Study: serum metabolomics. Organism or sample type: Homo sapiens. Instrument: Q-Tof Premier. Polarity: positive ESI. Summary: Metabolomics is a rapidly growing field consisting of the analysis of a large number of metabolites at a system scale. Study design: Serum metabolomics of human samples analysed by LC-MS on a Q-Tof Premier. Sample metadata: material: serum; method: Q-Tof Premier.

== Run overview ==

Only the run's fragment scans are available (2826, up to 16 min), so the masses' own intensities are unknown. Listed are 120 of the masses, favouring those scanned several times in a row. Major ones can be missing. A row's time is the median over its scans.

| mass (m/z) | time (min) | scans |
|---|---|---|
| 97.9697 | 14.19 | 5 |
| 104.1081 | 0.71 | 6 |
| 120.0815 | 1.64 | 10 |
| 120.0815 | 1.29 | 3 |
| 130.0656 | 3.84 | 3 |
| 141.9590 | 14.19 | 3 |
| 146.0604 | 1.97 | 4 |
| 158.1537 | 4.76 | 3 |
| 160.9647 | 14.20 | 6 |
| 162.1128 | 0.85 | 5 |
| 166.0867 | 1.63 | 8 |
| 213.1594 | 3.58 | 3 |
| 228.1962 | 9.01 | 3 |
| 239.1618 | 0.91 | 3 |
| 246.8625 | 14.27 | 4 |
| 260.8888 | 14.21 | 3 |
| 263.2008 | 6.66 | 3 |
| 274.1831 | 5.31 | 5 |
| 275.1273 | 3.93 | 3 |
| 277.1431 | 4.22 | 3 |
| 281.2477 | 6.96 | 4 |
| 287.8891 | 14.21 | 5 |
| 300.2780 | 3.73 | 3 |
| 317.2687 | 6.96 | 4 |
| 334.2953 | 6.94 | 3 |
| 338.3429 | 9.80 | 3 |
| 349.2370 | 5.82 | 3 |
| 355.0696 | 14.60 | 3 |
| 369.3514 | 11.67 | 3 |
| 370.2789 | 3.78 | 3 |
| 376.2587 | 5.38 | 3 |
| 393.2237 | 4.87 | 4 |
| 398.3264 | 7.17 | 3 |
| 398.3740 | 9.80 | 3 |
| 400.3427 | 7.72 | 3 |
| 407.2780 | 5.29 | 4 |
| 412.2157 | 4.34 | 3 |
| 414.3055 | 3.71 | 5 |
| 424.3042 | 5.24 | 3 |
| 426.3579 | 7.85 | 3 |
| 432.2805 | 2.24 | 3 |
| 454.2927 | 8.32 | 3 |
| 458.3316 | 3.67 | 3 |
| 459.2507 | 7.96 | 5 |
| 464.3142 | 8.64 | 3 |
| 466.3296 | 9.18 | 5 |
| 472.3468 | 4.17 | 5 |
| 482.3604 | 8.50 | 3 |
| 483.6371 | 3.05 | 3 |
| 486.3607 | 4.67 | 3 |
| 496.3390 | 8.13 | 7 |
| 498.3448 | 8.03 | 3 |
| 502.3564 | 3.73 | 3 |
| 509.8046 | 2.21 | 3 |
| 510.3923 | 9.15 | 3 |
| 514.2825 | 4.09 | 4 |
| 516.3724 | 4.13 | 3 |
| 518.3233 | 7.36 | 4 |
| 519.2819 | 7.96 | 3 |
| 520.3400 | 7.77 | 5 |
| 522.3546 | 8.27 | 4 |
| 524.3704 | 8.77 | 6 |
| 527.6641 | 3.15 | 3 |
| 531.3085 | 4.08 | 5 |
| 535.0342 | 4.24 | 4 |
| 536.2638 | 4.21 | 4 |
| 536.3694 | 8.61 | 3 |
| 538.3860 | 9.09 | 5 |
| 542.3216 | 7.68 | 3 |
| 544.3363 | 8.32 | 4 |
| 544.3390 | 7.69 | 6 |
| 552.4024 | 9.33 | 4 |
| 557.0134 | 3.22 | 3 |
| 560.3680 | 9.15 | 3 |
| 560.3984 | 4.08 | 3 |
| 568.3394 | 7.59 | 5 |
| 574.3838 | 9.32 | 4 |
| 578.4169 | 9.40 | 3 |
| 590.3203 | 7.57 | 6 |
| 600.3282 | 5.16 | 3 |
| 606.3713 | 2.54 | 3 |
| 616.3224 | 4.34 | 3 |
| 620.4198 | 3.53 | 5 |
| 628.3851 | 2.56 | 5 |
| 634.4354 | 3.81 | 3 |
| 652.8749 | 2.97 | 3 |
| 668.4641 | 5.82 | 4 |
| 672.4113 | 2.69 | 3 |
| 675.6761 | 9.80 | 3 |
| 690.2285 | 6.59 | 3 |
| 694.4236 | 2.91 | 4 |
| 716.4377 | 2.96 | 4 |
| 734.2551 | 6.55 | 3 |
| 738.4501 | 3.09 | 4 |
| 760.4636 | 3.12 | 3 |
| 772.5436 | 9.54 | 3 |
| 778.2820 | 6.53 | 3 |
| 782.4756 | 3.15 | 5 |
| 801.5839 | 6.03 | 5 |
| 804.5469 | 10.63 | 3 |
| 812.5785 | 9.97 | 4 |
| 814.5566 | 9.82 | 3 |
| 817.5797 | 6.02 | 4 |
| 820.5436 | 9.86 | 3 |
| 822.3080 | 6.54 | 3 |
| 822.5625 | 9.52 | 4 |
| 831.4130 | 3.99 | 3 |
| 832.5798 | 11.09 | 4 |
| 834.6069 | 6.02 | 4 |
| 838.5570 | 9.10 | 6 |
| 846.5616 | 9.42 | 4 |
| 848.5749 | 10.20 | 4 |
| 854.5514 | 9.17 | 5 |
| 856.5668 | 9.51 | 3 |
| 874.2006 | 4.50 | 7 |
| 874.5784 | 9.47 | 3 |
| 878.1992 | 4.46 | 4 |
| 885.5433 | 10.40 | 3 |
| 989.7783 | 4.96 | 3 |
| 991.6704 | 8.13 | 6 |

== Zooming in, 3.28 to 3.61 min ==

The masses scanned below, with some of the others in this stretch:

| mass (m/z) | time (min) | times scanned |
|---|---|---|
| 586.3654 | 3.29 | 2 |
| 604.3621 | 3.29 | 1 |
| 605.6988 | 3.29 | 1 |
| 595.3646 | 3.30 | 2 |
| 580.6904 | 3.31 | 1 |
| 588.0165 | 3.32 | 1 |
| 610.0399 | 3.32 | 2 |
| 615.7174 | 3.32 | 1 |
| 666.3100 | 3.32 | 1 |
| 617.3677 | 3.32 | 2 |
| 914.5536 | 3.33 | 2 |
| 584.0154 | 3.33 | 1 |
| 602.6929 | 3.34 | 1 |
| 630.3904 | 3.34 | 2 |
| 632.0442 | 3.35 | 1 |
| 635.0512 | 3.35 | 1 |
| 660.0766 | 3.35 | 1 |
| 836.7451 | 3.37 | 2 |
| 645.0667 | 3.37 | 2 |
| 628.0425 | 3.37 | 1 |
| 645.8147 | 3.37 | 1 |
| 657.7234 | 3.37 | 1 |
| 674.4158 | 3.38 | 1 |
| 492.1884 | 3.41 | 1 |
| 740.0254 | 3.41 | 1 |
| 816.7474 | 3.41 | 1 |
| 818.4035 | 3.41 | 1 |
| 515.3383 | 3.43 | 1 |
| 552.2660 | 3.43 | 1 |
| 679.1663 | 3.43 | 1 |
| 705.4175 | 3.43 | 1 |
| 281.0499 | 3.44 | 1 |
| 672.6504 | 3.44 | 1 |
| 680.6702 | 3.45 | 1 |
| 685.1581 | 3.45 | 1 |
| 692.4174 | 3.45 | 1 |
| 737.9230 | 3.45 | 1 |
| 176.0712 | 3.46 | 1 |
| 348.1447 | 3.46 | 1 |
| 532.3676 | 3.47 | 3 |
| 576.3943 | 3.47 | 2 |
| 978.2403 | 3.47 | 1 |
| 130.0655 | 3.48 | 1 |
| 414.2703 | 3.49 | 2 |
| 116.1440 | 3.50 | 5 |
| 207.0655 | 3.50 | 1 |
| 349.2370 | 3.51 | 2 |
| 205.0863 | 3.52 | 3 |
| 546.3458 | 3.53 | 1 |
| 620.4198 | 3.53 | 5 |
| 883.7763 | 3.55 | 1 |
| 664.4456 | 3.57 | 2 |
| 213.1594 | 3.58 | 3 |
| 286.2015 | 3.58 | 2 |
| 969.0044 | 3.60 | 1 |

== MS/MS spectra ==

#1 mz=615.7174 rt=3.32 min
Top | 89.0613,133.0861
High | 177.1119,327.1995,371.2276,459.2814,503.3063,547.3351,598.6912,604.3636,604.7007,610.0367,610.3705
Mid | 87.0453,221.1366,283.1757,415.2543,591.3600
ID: Mass differences fit NH3 to 598.6912. Fragments with one fitting formula: 89.0613 C4H9O2+, 87.0453 C4H7O2+. Often a marker: 89.0613 (polyethylene glycol unit); isomers are possible. No confident formula. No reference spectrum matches.

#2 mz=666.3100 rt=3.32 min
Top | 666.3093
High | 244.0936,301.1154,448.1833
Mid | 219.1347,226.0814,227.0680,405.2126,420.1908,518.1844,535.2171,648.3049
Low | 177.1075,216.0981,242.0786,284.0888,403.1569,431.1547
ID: Mass differences fit H2O to 648.3049. No confident formula. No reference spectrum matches.

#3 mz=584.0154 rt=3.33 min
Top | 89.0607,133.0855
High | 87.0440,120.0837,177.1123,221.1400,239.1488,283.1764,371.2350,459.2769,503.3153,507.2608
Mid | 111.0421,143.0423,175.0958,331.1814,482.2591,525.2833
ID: Fragments with one fitting formula: 89.0607 C4H9O2+, 87.0440 C4H7O2+. Often a marker: 89.0607 (polyethylene glycol unit); isomers are possible. No confident formula. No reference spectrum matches.

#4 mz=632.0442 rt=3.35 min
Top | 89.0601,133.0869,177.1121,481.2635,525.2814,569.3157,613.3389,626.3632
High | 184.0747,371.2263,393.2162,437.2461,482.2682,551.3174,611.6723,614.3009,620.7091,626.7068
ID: Fragments with one fitting formula: 89.0601 C4H9O2+. Often a marker: 89.0601 (polyethylene glycol unit); isomers are possible. No confident formula. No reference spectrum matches.

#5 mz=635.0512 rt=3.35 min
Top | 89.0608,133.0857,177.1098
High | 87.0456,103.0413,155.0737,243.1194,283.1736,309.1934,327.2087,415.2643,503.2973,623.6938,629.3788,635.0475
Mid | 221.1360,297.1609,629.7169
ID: Fragments with one fitting formula: 89.0608 C4H9O2+, 87.0456 C4H7O2+. Often a marker: 89.0608 (polyethylene glycol unit); isomers are possible. No confident formula. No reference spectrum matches.

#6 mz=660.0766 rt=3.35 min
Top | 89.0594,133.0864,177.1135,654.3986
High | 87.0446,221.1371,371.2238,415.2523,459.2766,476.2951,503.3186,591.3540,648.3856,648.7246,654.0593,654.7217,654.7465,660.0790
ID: Fragments with one fitting formula: 89.0594 C4H9O2+, 87.0446 C4H7O2+. Often a marker: 89.0594 (polyethylene glycol unit); isomers are possible. No confident formula. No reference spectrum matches.

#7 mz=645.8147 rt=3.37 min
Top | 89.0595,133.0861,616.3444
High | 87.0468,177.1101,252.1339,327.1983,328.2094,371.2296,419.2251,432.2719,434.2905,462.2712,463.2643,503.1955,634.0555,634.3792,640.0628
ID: Fragments with one fitting formula: 89.0595 C4H9O2+. Often a marker: 89.0595 (polyethylene glycol unit); isomers are possible. No confident formula. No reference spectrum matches.

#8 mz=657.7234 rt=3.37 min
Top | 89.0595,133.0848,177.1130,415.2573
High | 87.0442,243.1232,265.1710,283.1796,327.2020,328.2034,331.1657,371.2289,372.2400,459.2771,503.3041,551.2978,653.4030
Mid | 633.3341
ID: Fragments with one fitting formula: 89.0595 C4H9O2+, 87.0442 C4H7O2+. Often a marker: 89.0595 (polyethylene glycol unit); isomers are possible. No confident formula. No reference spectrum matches.

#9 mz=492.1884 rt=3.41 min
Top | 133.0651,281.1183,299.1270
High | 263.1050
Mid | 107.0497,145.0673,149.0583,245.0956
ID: Tentatively Enterolactone 3''-glucuronide, O=C1OCC(Cc2cccc(OC3OC(C(=O)O)C(O)C(O)C3O)c2)C1Cc1cccc(O)c1 or a related isomer (C24H26O10, [M+NH4]+). Class: Lignan glycosides.
Ranked candidates for C24H26O10 [M+NH4]+:
- 26% Enterolactone 3''-glucuronide, O=C1OCC(Cc2cccc(OC3OC(C(=O)O)C(O)C(O)C3O)c2)C1Cc1cccc(O)c1
- 24% Enterolactone 3'-glucuronide, O=C1OCC(Cc2cccc(O)c2)C1Cc1cccc(OC2OC(C(=O)O)C(O)C(O)C2O)c1
- 50% none of these
Peak formulas, by exact mass:
- 107.0497 C7H7O+
- 133.0651 C9H9O+
- 245.0956 C18H13O+
- 281.1183 C18H17O3+
- 299.1270 C18H19O4+ loss of C6H11NO6

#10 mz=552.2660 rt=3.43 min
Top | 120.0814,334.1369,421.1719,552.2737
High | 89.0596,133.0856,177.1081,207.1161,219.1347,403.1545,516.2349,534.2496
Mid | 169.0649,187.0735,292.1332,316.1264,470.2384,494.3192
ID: Tentative composition C25H38N5O9+.
Peak formulas, by exact mass:
- 89.0596 C4H9O2+
- 120.0814 C8H10N+
- 133.0856 C6H13O3+
- 169.0649 C12H9O+
- 187.0735 C7H11N2O4+
- 207.1161 C16H15+
- 219.1347 C9H19N2O4+
- 292.1332 C19H18NO2+
- 316.1264 C11H18N5O6+
- 334.1369 C11H20N5O7+
- 421.1719 C19H25N4O7+ loss of C6H13NO2
- 552.2737 C25H38N5O9+ (precursor)

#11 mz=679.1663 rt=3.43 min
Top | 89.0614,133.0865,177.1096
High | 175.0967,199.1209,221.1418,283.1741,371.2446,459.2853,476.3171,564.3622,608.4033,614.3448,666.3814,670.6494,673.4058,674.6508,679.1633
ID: Fragments with one fitting formula: 89.0614 C4H9O2+. Often a marker: 89.0614 (polyethylene glycol unit); isomers are possible. No confident formula. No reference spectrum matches.

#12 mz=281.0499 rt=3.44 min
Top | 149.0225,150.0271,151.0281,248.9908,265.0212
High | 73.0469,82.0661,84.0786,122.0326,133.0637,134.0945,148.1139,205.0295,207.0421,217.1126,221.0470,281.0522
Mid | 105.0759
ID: No confident formula. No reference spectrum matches.

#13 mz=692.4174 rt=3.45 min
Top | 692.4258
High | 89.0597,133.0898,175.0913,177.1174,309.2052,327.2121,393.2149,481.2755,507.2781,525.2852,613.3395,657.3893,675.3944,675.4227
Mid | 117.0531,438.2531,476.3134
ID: Mass differences fit NH3 to 675.3944. Fragments with one fitting formula: 89.0597 C4H9O2+. Often a marker: 89.0597 (polyethylene glycol unit); isomers are possible. No confident formula. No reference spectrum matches.

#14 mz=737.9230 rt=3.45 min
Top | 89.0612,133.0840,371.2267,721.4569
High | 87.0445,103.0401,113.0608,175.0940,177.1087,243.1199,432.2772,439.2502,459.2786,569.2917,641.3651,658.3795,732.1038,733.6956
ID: Fragments with one fitting formula: 89.0612 C4H9O2+, 87.0445 C4H7O2+. Often a marker: 89.0612 (polyethylene glycol unit); isomers are possible. No confident formula. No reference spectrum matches.

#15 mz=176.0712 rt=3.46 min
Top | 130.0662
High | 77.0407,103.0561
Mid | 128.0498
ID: Indole-3-acetic acid, C10H9NO2, [M+H]+, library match (level 2). SMILES O=C(O)Cc1c[nH]c2ccccc12.
Peak formulas, by exact mass:
- 128.0498 C9H6N+ loss of CH4O2
- 130.0662 C9H8N+ indolylmethyl (quinolinium)

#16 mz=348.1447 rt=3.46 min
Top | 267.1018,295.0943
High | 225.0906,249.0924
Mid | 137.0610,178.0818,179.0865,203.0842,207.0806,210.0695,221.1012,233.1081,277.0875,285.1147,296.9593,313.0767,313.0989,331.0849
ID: C18H22NO6+; most likely C18H18O6 as [M+NH4]+. No structure assigned.
Ranked candidates for C18H18O6 [M+NH4]+:
- 9% O=C(O)CCc1ccc(O)c(-c2cc(CCC(=O)O)ccc2O)c1
- 4% 2,2-bis(3-hydroxyphenyl)hexanedioic acid, O=C(O)CCCC(C(=O)O)(c1cccc(O)c1)c1cccc(O)c1
- 3% O=C(O)CCc1cccc(O)c1-c1c(O)cccc1CCC(=O)O (in silico)
- 84% none of these
Peak formulas, by exact mass:
- 137.0610 C8H9O2+
- 179.0865 C14H11+ loss of C4H11NO6
- 207.0806 C15H11O+
- 221.1012 C9H17O6+ loss of C9H5N
- 225.0906 C15H13O2+ loss of C3H9NO4
- 249.0924 C17H13O2+
- 267.1018 C17H15O3+
- 277.0875 C18H13O3+
- 285.1147 C17H17O4+ loss of CH5NO2

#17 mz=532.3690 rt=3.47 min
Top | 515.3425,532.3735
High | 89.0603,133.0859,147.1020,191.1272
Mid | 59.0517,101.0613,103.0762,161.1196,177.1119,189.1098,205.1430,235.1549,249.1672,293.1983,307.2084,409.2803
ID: Tentative composition C24H54NO11+. The call may need more than this one scan.
Peak formulas, by exact mass:
- 89.0603 C4H9O2+
- 101.0613 C5H9O2+
- 103.0762 C5H11O2+
- 133.0859 C6H13O3+
- 147.1020 C7H15O3+
- 177.1119 C8H17O4+
- 191.1272 C9H19O4+
- 205.1430 C10H21O4+
- 235.1549 C11H23O5+
- 515.3425 C24H51O11+ loss of NH3
- 532.3735 C24H54NO11+ (precursor)

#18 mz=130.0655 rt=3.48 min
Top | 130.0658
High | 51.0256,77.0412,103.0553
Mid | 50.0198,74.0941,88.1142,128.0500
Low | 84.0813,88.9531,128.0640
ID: Tentative composition C9H8N+. Possibly formed in the source.

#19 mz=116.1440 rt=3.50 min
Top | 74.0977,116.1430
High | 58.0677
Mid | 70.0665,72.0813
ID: C7H18N+; most likely C7H17N as [M+H]+. No structure assigned. Class: Organonitrogen compounds.
Ranked candidates:
- 20% CCCN(CC)CC as [M+H]+
- 4% ethyl-dimethyl-propylazanium, CCC[N+](C)(C)CC as [M]+
- 4% methanidyl(dipropyl)azanium, [CH2-][NH+](CCC)CCC as [M+H]+
- 72% none of these
Peak formulas, by exact mass:
- 72.0813 C4H10N+ loss of C3H8
- 74.0977 C4H12N+ loss of C3H6
- 116.1430 C7H18N+ (precursor)

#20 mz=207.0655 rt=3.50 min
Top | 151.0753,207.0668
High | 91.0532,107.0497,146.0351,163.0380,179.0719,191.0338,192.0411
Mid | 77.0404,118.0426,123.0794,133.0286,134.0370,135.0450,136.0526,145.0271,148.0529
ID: C11H11O4+; most likely C11H10O4 as [M+H]+. No structure assigned.
Ranked candidates for C11H10O4 [M+H]+:
- 26% Scoparone, COc1cc2ccc(=O)oc2cc1OC
- 74% none of these
Peak formulas, by exact mass:
- 91.0532 C7H7+ loss of C4H4O4
- 107.0497 C7H7O+ loss of C4H4O3
- 133.0286 C8H5O2+ loss of C3H6O2
- 135.0450 C8H7O2+ loss of C3H4O2
- 151.0753 C9H11O2+ loss of C2O2
- 179.0719 C10H11O3+ loss of CO
- 191.0338 C10H7O4+ loss of CH4
- 207.0668 C11H11O4+ (precursor)

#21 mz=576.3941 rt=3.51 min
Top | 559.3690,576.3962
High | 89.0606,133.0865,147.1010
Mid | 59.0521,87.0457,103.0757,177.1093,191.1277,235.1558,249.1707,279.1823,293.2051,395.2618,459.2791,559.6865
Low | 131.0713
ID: C26H58NO12+; most likely C26H54O12 as [M+NH4]+. No structure assigned.
Peak formulas, by exact mass:
- 87.0457 C4H7O2+
- 89.0606 C4H9O2+
- 103.0757 C5H11O2+
- 131.0713 C6H11O3+
- 133.0865 C6H13O3+
- 147.1010 C7H15O3+
- 191.1277 C9H19O4+
- 235.1558 C11H23O5+
- 249.1707 C12H25O5+
- 279.1823 C13H27O6+
- 459.2791 C20H43O11+ loss of C6H15NO
- 559.3690 C26H55O12+ loss of NH3
- 576.3962 C26H58NO12+ (precursor)

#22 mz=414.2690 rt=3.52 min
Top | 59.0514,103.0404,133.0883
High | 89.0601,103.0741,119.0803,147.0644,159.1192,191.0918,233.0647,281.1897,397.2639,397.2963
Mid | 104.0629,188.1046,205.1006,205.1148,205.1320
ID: Tentative composition C18H40NO9+.

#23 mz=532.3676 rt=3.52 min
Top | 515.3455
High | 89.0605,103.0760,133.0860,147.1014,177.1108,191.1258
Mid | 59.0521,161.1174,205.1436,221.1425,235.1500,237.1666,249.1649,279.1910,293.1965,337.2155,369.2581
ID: Tentative composition C24H54NO11+. The call may need more than this one scan.
Peak formulas, by exact mass:
- 89.0605 C4H9O2+
- 103.0760 C5H11O2+
- 133.0860 C6H13O3+
- 147.1014 C7H15O3+
- 161.1174 C8H17O3+
- 205.1436 C10H21O4+
- 235.1500 C18H19+
- 237.1666 C18H21+
- 249.1649 C19H21+
- 515.3455 C24H51O11+ loss of NH3

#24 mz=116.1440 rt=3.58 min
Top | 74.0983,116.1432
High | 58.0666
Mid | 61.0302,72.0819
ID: C7H18N+; most likely C7H17N as [M+H]+. No structure assigned.

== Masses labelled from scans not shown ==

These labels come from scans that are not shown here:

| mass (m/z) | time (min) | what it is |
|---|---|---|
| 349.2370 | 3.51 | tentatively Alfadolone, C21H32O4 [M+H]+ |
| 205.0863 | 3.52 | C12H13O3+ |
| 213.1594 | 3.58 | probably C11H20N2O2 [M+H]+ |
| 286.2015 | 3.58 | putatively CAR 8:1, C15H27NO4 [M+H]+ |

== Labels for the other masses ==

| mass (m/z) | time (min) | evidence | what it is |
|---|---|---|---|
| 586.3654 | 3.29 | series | probably a PEG-type polymer or detergent, in a series with steps of C2H4O |
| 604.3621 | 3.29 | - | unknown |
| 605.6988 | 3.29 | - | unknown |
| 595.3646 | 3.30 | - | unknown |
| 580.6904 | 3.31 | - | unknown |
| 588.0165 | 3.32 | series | probably a PEG-type polymer or detergent, in a series with steps of C2H4O |
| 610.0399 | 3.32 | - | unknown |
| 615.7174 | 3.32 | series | probably a PEG-type polymer or detergent, in a series with steps of C2H4O |
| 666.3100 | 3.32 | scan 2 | unknown |
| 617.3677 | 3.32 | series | probably a PEG-type polymer or detergent, in a series with steps of C2H4O |
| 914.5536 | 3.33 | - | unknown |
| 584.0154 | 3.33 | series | probably a PEG-type polymer or detergent, in a series with steps of C2H4O |
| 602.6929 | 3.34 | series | probably a PEG-type polymer or detergent, in a series with steps of C2H4O |
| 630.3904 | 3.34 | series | probably a PEG-type polymer or detergent, in a series with steps of C2H4O |
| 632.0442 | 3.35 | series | probably a PEG-type polymer or detergent, in a series with steps of C2H4O |
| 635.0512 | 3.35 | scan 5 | unknown |
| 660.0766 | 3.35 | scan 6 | unknown |
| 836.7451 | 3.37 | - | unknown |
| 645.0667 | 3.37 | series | probably a PEG-type polymer or detergent, in a series with steps of C2H4O |
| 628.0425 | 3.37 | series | probably a PEG-type polymer or detergent, in a series with steps of C2H4O |
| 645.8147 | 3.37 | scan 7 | unknown |
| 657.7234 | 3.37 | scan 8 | unknown |
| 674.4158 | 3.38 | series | probably a PEG-type polymer or detergent, in a series with steps of C2H4O |
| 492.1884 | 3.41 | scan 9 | tentatively Enterolactone 3''-glucuronide or an isomer, C24H26O10 [M+NH4]+ |
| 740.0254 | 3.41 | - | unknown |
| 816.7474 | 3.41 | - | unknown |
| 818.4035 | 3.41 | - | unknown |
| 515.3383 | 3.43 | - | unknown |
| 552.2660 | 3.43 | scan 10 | tentatively C25H38N5O9+ |
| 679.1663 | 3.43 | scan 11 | unknown |
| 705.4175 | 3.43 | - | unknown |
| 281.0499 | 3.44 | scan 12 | unknown |
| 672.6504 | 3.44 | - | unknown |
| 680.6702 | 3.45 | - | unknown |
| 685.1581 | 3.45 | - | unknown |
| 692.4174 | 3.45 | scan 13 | unknown |
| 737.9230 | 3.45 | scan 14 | unknown |
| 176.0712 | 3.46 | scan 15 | putatively Indole-3-acetic acid, C10H9NO2 [M+H]+ |
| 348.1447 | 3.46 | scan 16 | probably C18H18O6 [M+NH4]+ |
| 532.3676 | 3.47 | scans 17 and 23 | tentatively C24H54NO11+, in a PEG-type series, so probably a contaminant |
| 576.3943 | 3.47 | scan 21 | probably C26H54O12 [M+NH4]+, in a PEG-type series, so probably a contaminant |
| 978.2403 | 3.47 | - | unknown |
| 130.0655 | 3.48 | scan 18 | tentatively C9H8N+ |
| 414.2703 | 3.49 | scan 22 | tentatively C18H40NO9+ |
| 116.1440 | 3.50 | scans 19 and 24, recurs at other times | probably C7H17N [M+H]+ (perhaps background, or a peak's tail) |
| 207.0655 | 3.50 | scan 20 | probably C11H10O4 [M+H]+ |
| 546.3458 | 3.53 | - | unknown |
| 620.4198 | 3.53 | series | probably a PEG-type polymer or detergent, in a series with steps of C2H4O |
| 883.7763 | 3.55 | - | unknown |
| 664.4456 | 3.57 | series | probably a PEG-type polymer or detergent, in a series with steps of C2H4O |
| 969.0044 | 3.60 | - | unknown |